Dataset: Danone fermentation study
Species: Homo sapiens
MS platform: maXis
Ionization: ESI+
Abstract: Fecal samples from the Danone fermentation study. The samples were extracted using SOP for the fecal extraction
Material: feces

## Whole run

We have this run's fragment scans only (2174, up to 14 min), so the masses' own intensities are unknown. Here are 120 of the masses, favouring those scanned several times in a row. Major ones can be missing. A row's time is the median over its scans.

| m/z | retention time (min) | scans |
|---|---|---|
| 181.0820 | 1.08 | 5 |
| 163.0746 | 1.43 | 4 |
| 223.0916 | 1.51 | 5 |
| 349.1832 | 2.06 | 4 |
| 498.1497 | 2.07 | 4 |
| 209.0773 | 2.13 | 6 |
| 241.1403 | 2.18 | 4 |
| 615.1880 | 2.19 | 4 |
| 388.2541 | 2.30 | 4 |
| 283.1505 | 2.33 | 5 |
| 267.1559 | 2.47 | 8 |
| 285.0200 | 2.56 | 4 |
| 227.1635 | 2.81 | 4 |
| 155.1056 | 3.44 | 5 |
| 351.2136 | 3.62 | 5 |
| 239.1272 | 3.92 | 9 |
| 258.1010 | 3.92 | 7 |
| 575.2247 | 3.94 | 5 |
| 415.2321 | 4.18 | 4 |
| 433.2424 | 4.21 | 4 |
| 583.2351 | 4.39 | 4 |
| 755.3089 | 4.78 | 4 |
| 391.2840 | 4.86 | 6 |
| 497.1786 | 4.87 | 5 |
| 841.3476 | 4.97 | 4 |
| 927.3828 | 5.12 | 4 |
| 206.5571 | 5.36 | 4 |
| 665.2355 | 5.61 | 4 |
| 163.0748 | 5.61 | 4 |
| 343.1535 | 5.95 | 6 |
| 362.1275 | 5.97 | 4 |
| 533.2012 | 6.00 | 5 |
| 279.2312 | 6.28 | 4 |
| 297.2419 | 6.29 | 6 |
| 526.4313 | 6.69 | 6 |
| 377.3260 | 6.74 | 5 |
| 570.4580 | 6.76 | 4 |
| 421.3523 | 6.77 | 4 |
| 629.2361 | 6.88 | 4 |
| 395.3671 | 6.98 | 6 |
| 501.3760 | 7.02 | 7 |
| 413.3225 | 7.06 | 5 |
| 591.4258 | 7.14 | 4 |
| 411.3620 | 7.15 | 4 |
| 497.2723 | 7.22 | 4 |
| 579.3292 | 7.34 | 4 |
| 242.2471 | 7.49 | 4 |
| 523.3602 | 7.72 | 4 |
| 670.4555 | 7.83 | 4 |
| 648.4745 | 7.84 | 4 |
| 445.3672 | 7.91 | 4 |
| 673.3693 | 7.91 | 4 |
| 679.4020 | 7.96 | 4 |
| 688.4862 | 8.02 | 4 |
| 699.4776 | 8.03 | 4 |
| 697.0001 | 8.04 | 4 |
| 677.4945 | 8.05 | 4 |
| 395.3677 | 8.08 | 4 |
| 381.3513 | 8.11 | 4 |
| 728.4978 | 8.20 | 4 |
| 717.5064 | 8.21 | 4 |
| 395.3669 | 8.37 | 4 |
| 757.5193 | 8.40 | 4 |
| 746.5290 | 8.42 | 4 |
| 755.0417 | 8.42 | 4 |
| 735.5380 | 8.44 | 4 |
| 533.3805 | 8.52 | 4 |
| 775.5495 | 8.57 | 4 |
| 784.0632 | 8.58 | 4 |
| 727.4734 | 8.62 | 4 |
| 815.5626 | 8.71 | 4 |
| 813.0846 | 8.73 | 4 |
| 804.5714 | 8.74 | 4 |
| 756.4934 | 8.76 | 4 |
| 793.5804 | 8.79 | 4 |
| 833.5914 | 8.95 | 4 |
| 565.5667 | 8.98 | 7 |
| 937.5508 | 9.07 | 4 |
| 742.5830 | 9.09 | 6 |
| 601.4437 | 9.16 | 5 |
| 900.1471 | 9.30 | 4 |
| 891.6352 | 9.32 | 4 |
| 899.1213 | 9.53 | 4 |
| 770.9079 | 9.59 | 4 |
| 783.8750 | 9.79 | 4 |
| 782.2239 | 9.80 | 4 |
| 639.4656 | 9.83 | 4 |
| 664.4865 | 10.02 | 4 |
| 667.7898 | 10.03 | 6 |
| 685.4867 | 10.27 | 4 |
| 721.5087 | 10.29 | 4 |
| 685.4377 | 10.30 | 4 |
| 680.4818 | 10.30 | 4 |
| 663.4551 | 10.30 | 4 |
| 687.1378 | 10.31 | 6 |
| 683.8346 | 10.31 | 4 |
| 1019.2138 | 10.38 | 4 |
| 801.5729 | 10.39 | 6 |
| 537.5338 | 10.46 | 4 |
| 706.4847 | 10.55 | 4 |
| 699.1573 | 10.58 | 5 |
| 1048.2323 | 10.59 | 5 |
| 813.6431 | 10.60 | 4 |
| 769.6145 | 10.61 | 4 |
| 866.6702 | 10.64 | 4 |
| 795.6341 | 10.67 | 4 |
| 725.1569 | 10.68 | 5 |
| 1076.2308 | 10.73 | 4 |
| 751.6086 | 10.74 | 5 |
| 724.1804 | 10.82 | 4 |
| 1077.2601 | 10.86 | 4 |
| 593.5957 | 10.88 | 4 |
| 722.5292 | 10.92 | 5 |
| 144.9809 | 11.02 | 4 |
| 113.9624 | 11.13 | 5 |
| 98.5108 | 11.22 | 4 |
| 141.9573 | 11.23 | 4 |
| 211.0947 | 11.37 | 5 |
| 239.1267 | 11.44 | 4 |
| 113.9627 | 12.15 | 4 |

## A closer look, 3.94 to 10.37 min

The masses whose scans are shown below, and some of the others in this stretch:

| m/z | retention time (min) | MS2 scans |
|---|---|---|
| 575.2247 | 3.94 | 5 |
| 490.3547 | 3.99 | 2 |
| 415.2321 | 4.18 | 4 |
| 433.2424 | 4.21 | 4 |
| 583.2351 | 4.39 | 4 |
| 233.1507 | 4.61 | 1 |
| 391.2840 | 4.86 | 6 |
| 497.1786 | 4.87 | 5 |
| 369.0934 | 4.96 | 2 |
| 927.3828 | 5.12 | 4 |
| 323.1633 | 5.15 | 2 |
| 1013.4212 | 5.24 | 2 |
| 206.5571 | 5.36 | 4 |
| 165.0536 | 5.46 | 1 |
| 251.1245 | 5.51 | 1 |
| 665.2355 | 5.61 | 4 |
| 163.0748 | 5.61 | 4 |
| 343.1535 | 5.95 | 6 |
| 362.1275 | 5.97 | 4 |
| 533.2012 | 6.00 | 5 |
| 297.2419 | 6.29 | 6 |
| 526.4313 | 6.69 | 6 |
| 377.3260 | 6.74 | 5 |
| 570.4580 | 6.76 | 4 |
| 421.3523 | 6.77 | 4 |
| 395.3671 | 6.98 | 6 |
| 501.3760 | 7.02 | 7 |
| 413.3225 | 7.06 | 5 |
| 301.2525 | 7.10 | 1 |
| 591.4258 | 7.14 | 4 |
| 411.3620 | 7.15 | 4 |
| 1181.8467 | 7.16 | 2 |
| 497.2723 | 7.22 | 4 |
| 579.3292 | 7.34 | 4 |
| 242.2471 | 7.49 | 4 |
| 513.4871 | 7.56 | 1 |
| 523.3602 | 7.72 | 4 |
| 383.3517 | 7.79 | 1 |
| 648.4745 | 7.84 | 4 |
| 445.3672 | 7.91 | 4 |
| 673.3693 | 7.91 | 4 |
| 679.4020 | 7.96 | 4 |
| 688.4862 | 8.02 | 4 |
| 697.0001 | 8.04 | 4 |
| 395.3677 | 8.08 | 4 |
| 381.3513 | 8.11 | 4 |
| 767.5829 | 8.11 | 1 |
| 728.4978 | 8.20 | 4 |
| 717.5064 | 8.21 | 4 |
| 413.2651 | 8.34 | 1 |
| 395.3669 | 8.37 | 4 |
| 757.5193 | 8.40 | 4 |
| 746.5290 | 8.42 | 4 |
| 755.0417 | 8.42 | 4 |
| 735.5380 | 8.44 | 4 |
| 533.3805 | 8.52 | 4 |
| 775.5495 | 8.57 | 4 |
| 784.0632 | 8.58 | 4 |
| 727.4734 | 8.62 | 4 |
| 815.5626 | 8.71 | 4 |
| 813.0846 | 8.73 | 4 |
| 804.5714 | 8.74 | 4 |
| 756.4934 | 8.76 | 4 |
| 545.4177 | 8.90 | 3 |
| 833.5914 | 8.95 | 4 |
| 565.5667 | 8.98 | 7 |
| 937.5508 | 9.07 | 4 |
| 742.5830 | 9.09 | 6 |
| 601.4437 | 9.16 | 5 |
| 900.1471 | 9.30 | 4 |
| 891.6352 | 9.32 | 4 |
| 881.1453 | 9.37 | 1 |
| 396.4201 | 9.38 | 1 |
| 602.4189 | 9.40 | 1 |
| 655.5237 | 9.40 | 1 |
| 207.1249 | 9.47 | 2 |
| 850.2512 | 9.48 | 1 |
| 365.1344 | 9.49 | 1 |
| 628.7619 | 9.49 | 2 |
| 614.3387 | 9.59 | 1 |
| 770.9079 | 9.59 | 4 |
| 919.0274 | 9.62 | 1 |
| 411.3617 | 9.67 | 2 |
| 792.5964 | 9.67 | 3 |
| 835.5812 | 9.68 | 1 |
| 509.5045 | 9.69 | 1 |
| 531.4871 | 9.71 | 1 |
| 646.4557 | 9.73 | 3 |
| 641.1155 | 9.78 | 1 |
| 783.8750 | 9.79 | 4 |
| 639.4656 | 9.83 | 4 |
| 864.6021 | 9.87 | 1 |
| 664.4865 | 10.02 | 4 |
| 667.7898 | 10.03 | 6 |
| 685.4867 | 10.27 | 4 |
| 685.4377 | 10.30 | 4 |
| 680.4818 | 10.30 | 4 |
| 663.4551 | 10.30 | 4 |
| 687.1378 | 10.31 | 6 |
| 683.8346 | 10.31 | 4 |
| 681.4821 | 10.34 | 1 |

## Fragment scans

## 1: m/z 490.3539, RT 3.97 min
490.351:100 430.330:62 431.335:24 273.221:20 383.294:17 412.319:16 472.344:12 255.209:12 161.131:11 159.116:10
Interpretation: Ion C29H48NO5+, likely [M+H]+ of C29H47NO5; structure open. (p = 0.93). Class: Steroids and steroid derivatives.
Peak formulas, by exact mass:
- 490.351 = precursor
- 430.330 = C27H44NO3+ loss of C2H4O2
- 412.319 = C27H42NO2+ loss of C2H6O3
- 383.294 = C26H39O2+
- 273.221 = C19H29O+
- 255.209 = C19H27+
- 159.116 = C12H15+
Structure candidates for C29H47NO5 [M+H]+, most likely first:
- CC(=O)OC1CC(CO)CNC12OC1CC3C4CCC5CC(O)CCC5(C)C4CCC3(C)C1C2C (in silico) 15%
- CC(=O)OC1CCC2(C)C(CCC3C2CCC2(C)C3CC3OC4(NCC(CO)CC4O)C(C)C32)C1 (in silico) 3%
- something else 82%

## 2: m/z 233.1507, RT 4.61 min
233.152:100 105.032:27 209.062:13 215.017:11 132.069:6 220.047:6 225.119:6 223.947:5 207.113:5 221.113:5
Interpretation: No confident formula. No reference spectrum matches.

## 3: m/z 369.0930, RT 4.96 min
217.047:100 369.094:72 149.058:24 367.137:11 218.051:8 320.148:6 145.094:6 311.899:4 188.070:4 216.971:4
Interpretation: Ion formula probably C18H18NaO7+. This scan alone may not settle the call. (p = 0.80).
Peak formulas, by exact mass:
- 369.094 = precursor
- 217.047 = C10H10NaO4+

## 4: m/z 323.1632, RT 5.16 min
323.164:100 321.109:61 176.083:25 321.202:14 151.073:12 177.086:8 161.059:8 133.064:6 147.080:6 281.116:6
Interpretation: Composition C21H23O3+; not identified further. This scan alone may not settle the call.

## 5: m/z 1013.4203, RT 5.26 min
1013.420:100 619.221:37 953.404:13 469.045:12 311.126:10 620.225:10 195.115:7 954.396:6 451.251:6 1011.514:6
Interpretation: Ion formula probably C46H70NaO23+. This scan alone may not settle the call. (p = 0.80).
Peak formulas, by exact mass:
- 1013.420 = precursor
- 953.404 = C46H65O21+

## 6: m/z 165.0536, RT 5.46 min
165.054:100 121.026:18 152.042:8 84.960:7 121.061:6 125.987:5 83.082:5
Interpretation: Composition C9H9O3+; not identified further. This scan alone may not settle the call.

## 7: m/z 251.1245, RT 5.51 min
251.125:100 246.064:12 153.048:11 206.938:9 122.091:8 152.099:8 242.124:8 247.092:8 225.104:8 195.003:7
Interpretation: Ion formula probably C12H20NaO4+. This scan alone may not settle the call.

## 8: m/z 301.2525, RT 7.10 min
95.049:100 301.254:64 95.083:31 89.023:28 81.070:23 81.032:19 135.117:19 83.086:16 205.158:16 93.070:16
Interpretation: Composition C21H33O+; not identified further. (p = 0.97).
Peak formulas, by exact mass:
- 301.254 = precursor
- 205.158 = C14H21O+ loss of C7H12
- 135.117 = C10H15+
- 95.049 = C6H7O+
- 93.070 = C7H9+
- 83.086 = C6H11+
- 81.070 = C6H9+

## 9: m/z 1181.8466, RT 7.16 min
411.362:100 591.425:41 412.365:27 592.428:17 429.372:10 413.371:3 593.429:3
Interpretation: Composition C70H117O14+; not identified further. (p = 0.92). Class: Steroids and steroid derivatives.
Peak formulas, by exact mass:
- 429.372 = C29H49O2+
- 411.362 = C29H47O+

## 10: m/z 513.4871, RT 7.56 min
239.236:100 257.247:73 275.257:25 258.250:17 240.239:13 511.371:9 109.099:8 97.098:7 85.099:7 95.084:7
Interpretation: Composition C32H65O4+; not identified further. This scan alone may not settle the call. (p = 0.95).
Peak formulas, by exact mass:
- 275.257 = C16H35O3+
- 257.247 = C16H33O2+
- 239.236 = C16H31O+

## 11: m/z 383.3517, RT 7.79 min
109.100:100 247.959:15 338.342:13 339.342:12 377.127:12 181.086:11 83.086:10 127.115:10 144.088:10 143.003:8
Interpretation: Composition C24H47O3+; not identified further. (p = 0.91).
Peak formulas, by exact mass:
- 109.100 = C8H13+
- 83.086 = C6H11+

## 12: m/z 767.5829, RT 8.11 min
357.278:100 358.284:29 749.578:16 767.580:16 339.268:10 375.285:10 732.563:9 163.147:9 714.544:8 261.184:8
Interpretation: Ion C48H79O7+, likely [M+H]+ of C48H78O7; structure open. (p = 0.90). Class: Steroids and steroid derivatives.
Peak formulas, by exact mass:
- 767.580 = precursor
- 357.278 = C24H37O2+
- 339.268 = C24H35O+
- 261.184 = C17H25O2+
- 163.147 = C12H19+
Structure candidates for C48H78O7 [M+H]+, most likely first:
- CC(CCC(=O)OC1CCC2(C)C(CCC3C2CC(O)C2(C)C(C(C)CCC(=O)O)CCC32)C1)C1CCC2C3CCC4CC(O)CCC4(C)C3CC(O)C12C 7%
- CC(CCC(=O)OC1CCC2(C)C(C1)CC(O)C1C2CCC2(C)C(C(C)CCC(=O)O)CCC12)C1CCC2C3C(O)CC4CC(O)CCC4(C)C3CCC12C 7%
- CC(CCC(=O)O)C1CCC2C3C(O)CC4CC(OC(=O)CCC(C)C5CCC6C7CCC8CC(O)CCC8(C)C7CC(O)C56C)CCC4(C)C3CCC12C 3%
- something else 83%

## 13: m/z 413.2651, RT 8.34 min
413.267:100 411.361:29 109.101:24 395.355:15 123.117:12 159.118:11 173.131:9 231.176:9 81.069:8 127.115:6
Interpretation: Ion formula probably C24H38NaO4+. This scan alone may not settle the call.

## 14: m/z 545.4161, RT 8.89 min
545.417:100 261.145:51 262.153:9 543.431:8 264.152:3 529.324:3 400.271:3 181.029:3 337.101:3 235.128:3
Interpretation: Ion formula probably C34H57O5+. This scan alone may not settle the call.

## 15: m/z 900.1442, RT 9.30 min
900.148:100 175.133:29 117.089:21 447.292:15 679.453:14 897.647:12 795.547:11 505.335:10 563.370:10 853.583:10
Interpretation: No confident formula. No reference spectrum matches.

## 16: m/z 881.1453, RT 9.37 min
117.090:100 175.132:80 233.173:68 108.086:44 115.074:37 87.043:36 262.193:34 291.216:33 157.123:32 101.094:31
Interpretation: Low-mass fragments fit 157.123 C9H17O2+, 87.043 C4H7O2+. No confident formula. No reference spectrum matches.

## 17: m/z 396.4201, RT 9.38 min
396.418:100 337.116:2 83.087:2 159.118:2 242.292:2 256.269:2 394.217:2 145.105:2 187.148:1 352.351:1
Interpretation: Ion formula probably C26H54NO+. This scan alone may not settle the call.

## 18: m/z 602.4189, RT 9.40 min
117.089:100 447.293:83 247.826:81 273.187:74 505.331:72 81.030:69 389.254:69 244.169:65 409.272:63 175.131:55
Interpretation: No confident formula. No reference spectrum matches.

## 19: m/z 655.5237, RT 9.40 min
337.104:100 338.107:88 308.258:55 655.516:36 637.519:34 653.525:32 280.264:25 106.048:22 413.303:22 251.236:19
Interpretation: Ion formula probably C37H71N2O7+.

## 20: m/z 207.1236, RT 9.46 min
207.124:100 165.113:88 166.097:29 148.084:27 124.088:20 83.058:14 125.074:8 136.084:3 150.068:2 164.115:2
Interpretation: Composition C10H15N4O+; not identified further. This scan alone may not settle the call. (p = 0.98).
Peak formulas, by exact mass:
- 207.124 = precursor
- 166.097 = C8H12N3O+ loss of C2H3N
- 165.113 = C8H13N4+ loss of C2H2O

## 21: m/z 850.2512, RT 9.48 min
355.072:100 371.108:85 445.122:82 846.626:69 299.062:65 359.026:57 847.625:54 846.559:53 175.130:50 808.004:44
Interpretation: Likely siloxane background ion. This scan alone may not settle the call. (p = 0.93)

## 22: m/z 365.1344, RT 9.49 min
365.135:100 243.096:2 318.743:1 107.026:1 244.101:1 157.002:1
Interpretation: Ion formula probably C20H22NaO5+. This scan alone may not settle the call.

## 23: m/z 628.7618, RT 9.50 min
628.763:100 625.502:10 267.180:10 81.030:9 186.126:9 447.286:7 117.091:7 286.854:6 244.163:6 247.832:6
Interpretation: Likely inorganic or metal-containing ion. This scan alone may not settle the call. (p = 0.78)

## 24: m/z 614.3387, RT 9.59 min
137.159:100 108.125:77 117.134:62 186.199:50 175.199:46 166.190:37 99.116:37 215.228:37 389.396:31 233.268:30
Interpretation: Low-mass fragments fit 99.116 C7H15+. No confident formula. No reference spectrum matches.

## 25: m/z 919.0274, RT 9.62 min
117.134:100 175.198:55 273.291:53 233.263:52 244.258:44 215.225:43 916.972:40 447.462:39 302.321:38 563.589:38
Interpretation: No confident formula. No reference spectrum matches.

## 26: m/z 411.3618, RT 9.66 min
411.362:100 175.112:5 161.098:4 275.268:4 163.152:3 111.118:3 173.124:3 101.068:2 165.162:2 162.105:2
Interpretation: Ion formula probably C29H47O+.

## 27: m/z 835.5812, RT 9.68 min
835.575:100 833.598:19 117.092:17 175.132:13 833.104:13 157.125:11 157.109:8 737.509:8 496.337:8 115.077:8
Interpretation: Low-mass fragments fit 117.092 C6H13O2+. No confident formula. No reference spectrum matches.

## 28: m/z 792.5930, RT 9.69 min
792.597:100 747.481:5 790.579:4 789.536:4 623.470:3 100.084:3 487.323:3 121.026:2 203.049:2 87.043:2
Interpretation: Ion formula probably C44H83NNaO9+. Another ion of the same compound would help confirm this.

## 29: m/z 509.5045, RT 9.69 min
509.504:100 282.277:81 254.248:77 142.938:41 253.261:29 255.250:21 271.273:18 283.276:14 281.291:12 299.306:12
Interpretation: [M+H]+ of C32H64N2O2; a weak lead is N-[2-(tetradecanoylamino)ethyl]hexadecanamide, CCCCCCCCCCCCCCCC(=O)NCCNC(=O)CCCCCCCCCCCCC or something close to it. This scan alone may not settle the call. (p = 0.61).
Peak formulas, by exact mass:
- 509.504 = precursor
- 299.306 = C18H39N2O+
- 283.276 = C17H35N2O+
- 282.277 = C18H36NO+
- 271.273 = C16H35N2O+
- 254.248 = C16H32NO+

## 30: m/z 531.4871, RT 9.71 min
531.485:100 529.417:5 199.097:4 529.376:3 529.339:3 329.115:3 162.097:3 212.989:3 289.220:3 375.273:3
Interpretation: Comes out with scan 29, and the two masses fit one molecule, C32H64N2O2, as [M+H]+ there and [M+Na]+ here. So this ion is probably C32H64N2NaO2+.

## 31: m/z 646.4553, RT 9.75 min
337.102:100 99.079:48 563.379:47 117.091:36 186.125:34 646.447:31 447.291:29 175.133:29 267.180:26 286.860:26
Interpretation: Low-mass fragments fit 117.091 C6H13O2+. No confident formula. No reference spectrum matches.

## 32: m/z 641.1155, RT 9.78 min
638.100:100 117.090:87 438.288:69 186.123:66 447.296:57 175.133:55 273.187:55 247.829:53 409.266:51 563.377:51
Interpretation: Ion formula probably C30H25O16+. This scan alone may not settle the call. Much of the strong signal is not assigned to this ion.

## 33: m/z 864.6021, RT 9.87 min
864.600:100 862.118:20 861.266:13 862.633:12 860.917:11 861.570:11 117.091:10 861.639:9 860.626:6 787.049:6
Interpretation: Low-mass fragments fit 117.091 C6H13O2+. No confident formula. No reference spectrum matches.

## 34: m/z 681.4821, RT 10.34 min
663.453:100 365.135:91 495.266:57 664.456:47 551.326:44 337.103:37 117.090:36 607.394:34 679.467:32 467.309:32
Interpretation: Ion formula probably C42H67NO4P+. The selected precursor is its M+1 isotope peak.

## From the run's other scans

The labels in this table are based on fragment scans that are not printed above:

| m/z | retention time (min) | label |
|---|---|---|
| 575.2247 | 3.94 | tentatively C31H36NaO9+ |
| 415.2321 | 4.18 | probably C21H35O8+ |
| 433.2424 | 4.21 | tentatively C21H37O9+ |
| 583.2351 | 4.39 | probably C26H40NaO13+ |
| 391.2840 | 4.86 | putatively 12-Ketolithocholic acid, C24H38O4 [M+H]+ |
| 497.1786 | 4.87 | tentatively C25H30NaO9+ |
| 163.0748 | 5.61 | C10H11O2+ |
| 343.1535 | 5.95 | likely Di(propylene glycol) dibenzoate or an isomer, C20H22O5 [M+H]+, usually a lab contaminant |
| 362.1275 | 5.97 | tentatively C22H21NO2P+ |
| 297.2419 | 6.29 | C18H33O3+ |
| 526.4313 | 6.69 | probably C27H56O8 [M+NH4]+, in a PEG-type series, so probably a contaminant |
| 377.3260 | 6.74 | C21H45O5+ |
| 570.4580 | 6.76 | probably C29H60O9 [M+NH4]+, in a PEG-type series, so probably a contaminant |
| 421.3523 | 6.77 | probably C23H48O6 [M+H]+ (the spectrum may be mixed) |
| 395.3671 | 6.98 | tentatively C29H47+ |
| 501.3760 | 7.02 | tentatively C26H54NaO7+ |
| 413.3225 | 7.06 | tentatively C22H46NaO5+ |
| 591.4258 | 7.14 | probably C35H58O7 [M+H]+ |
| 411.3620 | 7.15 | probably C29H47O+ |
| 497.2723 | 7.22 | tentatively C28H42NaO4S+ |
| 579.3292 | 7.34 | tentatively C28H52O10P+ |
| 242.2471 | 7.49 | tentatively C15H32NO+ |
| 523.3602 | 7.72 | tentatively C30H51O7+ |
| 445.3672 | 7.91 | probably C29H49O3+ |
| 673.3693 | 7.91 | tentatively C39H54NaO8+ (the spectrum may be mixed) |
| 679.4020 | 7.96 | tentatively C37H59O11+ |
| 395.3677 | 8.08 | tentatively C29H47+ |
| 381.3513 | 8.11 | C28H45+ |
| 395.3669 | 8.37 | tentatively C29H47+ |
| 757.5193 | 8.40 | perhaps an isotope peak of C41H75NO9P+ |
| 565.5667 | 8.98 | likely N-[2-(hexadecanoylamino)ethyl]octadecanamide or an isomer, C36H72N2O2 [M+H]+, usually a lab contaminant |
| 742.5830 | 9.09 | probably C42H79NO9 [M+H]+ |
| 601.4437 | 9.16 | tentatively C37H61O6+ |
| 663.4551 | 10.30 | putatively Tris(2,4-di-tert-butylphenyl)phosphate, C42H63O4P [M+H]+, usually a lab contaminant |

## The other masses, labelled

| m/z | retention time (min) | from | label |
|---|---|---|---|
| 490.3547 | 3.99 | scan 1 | probably C29H47NO5 [M+H]+ |
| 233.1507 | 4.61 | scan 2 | unassigned |
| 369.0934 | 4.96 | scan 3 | tentatively C18H18NaO7+ |
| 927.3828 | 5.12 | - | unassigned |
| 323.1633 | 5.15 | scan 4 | probably C21H23O3+ |
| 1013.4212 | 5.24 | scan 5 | tentatively C46H70NaO23+ |
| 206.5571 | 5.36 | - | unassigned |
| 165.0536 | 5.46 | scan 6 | probably C9H9O3+ |
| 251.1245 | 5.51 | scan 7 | tentatively C12H20NaO4+ |
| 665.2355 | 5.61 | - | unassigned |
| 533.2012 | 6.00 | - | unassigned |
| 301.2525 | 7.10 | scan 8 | C21H33O+ |
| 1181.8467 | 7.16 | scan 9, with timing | probably [2M+H]+ of the molecule that gives 591.4258 (C35H58O7) |
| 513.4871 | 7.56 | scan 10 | probably C32H65O4+ |
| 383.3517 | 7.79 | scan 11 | C24H47O3+ |
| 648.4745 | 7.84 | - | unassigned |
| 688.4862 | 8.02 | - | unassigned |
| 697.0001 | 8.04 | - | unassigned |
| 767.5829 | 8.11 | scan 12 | probably C48H78O7 [M+H]+ |
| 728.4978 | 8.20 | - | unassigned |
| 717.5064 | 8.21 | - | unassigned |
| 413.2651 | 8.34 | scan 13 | tentatively C24H38NaO4+ |
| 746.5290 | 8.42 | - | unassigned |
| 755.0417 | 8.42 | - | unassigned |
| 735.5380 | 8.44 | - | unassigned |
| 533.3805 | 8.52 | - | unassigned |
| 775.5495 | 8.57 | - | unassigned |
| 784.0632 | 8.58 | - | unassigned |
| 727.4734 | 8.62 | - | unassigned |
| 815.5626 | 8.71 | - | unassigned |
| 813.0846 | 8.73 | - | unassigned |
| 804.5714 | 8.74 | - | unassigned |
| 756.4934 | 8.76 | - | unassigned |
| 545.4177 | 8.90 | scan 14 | tentatively C34H57O5+ |
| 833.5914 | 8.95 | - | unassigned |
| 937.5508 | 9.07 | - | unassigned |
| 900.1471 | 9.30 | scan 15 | unassigned |
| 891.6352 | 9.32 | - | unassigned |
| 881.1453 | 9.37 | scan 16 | unassigned |
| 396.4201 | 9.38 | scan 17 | tentatively C26H54NO+ |
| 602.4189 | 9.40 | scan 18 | unassigned |
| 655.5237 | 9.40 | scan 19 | tentatively C37H71N2O7+ |
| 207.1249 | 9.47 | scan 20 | probably C10H15N4O+ |
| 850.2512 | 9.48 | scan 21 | probably a siloxane background ion |
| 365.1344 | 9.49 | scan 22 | tentatively C20H22NaO5+ |
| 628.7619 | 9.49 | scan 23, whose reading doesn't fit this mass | unassigned |
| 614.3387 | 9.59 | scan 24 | unassigned |
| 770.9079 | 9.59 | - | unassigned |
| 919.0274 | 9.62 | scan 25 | unassigned |
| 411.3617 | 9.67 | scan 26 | tentatively C29H47O+ |
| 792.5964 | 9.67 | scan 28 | tentatively C44H83NNaO9+ |
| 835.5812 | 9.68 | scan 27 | unassigned |
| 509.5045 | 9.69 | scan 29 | tentatively N-[2-(tetradecanoylamino)ethyl]hexadecanamide or an isomer, C32H64N2O2 [M+H]+, usually a lab contaminant |
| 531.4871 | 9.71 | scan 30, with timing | probably [M+Na]+ of the molecule that gives 509.5045 (C32H64N2O2), usually a lab contaminant |
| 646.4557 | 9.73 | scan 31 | unassigned |
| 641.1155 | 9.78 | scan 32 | tentatively C30H25O16+ (the spectrum may be mixed) |
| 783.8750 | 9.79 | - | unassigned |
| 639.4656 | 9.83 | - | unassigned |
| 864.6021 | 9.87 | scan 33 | unassigned |
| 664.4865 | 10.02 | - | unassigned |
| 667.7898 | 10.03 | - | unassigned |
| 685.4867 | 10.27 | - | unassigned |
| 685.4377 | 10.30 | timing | probably [M+Na]+ of the molecule that gives 663.4551 (putatively Tris(2,4-di-tert-butylphenyl)phosphate), usually a lab contaminant |
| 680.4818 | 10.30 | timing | probably [M+NH4]+ of the molecule that gives 663.4551 (putatively Tris(2,4-di-tert-butylphenyl)phosphate), usually a lab contaminant |
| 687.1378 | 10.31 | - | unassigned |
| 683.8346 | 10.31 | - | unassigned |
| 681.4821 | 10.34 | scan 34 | perhaps an isotope peak of C42H67NO4P+ |

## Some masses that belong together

- At 7.14 min, 2 masses probably come from one molecule, C35H58O7: 591.4258 [M+H]+ and 1181.8467 [2M+H]+.
- At 9.69 min, 2 masses probably come from one molecule, tentatively N-[2-(tetradecanoylamino)ethyl]hexadecanamide or an isomer (C32H64N2O2), usually a lab contaminant: 509.5045 [M+H]+ and 531.4871 [M+Na]+.
- At 10.30 min, 3 masses probably come from one molecule, putatively Tris(2,4-di-tert-butylphenyl)phosphate (C42H63O4P), usually a lab contaminant: 663.4551 [M+H]+, 685.4377 [M+Na]+ and 680.4818 [M+NH4]+.